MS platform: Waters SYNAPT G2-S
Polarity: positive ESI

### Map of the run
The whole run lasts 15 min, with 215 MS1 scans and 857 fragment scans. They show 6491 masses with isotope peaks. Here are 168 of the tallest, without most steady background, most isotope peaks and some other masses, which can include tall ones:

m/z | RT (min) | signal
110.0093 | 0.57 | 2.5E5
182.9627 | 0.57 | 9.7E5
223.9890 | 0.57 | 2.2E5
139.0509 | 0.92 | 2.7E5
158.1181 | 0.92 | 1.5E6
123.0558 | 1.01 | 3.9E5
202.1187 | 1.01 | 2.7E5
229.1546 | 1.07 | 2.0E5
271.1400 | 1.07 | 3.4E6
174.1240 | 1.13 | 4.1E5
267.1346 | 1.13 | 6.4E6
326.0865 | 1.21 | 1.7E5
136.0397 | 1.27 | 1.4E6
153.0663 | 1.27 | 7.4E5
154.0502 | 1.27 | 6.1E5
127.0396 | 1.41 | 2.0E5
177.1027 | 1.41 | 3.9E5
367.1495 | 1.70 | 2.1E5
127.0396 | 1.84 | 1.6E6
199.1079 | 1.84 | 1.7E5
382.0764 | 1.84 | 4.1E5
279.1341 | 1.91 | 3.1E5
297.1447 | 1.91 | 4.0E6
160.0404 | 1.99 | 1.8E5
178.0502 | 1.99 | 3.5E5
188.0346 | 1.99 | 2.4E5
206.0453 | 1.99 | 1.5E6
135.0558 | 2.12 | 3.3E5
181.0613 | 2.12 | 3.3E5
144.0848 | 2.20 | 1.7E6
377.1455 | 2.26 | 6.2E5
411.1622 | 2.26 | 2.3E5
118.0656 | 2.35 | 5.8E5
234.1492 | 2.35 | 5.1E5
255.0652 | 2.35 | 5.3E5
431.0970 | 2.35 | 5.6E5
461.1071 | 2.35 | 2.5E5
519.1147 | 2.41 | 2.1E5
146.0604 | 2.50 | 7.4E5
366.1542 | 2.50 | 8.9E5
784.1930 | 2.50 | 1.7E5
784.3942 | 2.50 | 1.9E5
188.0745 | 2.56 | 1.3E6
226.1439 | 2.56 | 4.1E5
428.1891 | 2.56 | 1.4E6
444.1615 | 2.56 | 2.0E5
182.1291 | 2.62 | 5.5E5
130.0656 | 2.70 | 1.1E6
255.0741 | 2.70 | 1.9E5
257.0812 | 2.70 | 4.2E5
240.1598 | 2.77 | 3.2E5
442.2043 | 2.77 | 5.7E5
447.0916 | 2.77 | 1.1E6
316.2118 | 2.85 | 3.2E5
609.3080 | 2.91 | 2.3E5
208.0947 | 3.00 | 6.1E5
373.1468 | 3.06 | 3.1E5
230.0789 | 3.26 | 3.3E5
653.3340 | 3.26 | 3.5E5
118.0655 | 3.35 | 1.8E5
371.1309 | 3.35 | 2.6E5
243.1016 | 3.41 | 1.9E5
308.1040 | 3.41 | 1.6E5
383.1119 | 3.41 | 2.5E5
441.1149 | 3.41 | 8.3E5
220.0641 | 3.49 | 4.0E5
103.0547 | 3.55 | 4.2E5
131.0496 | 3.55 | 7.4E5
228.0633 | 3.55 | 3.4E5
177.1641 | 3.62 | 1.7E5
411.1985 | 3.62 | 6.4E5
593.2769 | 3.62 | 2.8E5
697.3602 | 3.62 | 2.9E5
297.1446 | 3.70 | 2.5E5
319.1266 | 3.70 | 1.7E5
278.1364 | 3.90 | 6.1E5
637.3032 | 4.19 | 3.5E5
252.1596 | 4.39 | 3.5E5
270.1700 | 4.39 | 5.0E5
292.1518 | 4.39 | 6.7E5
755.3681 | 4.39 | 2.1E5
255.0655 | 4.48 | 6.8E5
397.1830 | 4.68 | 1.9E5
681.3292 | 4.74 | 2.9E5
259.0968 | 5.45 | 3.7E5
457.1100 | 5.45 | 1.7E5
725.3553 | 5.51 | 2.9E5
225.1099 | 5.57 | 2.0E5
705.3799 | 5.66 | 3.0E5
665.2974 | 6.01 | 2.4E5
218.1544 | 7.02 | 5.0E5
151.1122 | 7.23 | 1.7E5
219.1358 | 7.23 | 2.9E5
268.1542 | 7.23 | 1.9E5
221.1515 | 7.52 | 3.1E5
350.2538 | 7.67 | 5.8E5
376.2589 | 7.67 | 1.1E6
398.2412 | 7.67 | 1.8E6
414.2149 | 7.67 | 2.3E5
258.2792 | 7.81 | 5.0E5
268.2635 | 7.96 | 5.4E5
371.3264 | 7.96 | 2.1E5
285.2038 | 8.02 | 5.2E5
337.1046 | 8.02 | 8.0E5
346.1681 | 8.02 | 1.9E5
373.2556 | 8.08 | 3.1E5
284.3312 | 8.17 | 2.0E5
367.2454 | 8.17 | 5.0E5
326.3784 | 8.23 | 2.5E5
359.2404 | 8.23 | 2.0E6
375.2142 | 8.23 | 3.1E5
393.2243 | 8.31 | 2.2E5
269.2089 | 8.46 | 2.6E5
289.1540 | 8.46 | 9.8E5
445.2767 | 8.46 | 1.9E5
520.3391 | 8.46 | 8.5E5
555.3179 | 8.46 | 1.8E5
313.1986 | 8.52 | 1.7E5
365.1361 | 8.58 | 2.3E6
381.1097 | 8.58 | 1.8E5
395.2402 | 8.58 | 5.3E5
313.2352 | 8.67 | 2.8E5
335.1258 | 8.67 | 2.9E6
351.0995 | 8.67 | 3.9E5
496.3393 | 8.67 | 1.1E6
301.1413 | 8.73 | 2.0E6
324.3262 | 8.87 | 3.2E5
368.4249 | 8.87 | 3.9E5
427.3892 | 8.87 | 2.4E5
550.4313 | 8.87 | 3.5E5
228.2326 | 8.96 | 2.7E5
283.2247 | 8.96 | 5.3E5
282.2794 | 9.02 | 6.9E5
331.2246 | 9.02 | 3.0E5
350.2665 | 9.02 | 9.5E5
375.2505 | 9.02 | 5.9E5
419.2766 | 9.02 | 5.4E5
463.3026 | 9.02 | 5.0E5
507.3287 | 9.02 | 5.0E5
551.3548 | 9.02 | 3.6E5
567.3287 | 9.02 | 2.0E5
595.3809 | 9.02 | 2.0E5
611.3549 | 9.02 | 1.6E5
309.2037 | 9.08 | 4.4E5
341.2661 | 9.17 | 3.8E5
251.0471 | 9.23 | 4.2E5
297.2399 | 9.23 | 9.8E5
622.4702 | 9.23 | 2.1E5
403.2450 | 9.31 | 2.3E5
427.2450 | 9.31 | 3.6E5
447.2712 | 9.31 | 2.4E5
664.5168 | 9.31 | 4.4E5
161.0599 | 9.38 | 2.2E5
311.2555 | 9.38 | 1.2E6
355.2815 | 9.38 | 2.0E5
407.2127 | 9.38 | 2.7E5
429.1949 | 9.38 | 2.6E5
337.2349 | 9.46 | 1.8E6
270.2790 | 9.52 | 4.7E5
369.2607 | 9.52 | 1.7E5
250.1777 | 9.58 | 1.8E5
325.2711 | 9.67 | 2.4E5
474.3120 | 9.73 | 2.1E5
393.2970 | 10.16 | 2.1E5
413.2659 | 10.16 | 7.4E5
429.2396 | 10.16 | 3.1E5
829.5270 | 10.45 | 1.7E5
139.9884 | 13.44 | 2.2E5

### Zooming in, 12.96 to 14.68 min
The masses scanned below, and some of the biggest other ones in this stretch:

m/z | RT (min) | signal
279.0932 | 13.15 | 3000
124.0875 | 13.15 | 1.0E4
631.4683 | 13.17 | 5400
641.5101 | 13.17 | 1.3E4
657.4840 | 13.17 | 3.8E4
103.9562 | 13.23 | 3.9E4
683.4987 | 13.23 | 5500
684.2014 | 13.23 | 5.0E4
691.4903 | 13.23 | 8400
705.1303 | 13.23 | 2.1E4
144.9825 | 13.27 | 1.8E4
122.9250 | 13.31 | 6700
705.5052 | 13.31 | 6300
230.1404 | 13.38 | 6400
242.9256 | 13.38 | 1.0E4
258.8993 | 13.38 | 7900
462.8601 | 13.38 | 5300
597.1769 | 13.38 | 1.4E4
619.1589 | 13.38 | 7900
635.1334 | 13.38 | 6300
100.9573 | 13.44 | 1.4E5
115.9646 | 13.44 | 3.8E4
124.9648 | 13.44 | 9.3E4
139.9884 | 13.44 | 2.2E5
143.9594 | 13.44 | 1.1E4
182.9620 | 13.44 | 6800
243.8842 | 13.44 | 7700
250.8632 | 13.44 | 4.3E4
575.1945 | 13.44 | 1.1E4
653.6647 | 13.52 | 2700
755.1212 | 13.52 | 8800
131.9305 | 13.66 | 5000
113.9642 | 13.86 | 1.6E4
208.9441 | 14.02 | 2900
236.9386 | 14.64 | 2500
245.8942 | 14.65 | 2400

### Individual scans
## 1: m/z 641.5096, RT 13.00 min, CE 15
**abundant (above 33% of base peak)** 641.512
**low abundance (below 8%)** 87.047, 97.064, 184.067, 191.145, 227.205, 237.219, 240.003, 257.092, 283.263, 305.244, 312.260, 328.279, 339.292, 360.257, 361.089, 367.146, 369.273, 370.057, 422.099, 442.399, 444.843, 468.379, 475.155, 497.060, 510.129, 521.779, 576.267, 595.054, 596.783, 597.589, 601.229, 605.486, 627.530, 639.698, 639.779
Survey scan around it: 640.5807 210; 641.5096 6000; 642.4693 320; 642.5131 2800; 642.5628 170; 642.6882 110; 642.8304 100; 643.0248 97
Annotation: Ion formula probably C39H70NaO5+. A better scan would help confirm this.

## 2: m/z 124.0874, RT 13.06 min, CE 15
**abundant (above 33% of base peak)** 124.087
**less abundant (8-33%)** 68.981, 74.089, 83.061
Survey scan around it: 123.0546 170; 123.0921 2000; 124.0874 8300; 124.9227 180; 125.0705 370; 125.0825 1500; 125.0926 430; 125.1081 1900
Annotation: Ion formula probably C6H10N3+. A better scan would help confirm this.

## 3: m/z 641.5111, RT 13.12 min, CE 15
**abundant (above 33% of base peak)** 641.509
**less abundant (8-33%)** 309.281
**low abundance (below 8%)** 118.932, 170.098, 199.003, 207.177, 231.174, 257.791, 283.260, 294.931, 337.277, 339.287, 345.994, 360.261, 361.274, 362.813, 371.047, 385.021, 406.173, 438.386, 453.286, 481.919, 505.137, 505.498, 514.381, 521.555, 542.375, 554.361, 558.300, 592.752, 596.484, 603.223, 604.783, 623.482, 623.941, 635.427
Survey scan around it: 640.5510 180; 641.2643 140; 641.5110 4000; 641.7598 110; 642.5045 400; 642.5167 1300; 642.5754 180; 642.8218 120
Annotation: Ion formula probably C39H70NaO5+. A better scan would help confirm this.

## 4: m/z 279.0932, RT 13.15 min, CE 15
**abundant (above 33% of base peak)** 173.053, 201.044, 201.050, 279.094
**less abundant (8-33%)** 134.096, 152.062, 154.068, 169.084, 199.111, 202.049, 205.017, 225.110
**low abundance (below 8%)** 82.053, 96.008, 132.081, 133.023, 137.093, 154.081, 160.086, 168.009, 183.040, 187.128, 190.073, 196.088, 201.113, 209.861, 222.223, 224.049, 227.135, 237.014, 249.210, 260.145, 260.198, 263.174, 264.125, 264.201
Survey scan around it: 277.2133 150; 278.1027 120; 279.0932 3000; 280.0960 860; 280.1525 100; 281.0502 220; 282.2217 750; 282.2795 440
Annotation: Ion formula probably C18H16OP+. Much of the strong signal is not assigned to this ion.

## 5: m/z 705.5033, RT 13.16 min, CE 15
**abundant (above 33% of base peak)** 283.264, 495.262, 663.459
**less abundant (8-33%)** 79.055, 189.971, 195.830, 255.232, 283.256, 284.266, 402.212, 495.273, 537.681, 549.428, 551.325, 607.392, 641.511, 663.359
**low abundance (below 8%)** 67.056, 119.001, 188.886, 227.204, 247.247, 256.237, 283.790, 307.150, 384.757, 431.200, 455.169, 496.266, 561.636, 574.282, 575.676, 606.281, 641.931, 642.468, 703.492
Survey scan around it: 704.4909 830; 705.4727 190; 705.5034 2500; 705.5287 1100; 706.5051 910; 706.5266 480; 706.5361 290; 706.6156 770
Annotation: Losses from the precursor: C3H6 to 663.459. Low-mass fragments fit 79.055 C6H7+.

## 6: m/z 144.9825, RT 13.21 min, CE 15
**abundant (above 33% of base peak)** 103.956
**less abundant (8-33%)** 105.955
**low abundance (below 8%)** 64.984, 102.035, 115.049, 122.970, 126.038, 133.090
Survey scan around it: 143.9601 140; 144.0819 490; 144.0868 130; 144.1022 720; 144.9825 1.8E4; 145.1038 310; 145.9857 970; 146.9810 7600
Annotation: Reads as inorganic or metal-containing ion. A better scan would help confirm this.

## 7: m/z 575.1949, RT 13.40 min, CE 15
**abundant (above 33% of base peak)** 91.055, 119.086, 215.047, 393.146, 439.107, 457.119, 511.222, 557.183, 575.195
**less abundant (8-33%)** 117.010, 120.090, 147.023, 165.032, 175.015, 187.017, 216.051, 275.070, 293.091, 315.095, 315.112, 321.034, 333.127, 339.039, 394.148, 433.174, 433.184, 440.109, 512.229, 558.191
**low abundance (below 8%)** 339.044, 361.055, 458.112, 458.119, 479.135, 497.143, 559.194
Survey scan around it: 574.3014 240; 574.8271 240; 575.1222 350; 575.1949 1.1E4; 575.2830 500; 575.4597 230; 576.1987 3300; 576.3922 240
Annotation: Losses from the precursor: H2O to 557.183. Low-mass fragments fit 119.086 C9H11+, 91.055 C7H7+.

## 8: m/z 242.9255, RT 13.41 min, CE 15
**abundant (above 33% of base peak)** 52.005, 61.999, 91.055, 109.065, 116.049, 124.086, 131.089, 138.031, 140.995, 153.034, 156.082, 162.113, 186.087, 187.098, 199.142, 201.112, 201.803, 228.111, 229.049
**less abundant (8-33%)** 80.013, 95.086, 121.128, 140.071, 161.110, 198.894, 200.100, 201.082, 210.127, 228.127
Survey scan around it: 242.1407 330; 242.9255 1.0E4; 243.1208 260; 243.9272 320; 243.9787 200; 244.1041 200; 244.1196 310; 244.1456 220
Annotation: Unknown.

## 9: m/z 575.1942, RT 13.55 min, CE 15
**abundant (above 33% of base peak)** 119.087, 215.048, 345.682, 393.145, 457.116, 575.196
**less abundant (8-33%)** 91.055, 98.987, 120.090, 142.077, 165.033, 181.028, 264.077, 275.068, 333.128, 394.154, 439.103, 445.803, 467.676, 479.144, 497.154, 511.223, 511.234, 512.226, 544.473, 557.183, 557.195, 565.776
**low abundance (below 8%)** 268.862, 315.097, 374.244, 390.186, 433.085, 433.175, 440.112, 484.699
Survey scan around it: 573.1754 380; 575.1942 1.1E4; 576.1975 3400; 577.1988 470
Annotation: Losses from the precursor: H2O to 557.183. Low-mass fragments fit 119.087 C9H11+, 91.055 C7H7+.

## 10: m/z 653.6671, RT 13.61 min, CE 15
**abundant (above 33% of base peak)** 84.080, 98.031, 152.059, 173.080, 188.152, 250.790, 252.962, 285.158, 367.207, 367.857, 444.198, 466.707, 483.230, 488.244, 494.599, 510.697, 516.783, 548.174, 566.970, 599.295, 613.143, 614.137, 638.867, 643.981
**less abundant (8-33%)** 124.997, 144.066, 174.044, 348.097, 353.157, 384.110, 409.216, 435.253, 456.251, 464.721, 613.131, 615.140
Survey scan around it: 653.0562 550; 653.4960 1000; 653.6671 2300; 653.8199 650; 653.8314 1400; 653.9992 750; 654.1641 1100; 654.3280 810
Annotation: Low-mass fragments fit 144.066 C6H10NO3+, 84.080 C5H10N+. The spectrum may be mixed.

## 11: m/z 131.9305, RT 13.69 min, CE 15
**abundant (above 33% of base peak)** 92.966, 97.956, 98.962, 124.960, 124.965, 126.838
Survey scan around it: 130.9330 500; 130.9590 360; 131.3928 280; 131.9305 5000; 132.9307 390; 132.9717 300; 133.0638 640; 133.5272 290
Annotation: Reads as inorganic or metal-containing ion. The spectrum may be mixed.

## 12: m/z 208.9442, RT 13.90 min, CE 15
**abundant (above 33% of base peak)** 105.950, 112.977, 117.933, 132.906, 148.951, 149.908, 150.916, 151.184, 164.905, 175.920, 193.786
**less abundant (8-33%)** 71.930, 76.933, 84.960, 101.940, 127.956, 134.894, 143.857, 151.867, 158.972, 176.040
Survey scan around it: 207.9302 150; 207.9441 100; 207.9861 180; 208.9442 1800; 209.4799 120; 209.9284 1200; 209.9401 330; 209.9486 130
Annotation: Reads as inorganic or metal-containing ion. A better scan would help confirm this.

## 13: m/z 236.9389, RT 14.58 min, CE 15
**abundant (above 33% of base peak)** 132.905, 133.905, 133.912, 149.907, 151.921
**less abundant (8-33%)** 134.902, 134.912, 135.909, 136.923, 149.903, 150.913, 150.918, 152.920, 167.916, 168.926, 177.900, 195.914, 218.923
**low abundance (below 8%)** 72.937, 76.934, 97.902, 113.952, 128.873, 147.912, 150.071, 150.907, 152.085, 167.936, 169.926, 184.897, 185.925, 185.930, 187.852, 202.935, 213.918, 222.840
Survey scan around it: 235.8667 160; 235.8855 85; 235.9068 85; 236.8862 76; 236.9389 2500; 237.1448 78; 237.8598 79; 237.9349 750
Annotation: Reads as inorganic or metal-containing ion.

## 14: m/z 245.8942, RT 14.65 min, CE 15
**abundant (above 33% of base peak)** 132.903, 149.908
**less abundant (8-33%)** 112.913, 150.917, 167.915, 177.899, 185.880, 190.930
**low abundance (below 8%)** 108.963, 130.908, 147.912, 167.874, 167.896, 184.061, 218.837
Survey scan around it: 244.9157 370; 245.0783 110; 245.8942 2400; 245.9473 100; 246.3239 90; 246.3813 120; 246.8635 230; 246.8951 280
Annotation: Reads as inorganic or metal-containing ion.

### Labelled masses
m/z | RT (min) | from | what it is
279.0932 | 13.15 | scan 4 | tentatively C18H16OP+ (the spectrum may be mixed)
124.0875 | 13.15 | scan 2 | tentatively C6H10N3+
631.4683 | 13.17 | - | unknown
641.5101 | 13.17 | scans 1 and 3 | tentatively C39H70NaO5+
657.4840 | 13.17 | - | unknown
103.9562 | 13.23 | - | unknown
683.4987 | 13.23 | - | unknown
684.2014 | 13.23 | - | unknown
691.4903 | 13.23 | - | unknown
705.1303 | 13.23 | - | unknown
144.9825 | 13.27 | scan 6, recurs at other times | probably an inorganic or metal-containing ion (perhaps background, or a peak's tail)
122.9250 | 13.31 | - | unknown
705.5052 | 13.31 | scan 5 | unknown
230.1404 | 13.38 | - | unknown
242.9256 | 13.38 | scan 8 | unknown
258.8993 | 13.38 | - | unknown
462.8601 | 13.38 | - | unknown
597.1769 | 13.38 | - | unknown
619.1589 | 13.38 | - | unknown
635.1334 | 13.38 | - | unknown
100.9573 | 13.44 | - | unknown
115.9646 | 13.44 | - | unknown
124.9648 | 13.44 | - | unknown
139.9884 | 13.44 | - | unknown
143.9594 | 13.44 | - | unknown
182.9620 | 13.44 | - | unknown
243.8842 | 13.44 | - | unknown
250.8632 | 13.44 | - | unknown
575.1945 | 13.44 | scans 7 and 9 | unknown
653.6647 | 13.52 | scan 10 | unknown
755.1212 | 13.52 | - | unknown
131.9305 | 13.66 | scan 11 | probably an inorganic or metal-containing ion
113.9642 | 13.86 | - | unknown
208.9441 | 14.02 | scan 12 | probably an inorganic or metal-containing ion
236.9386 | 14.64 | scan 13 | probably an inorganic or metal-containing ion
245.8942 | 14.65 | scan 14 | probably an inorganic or metal-containing ion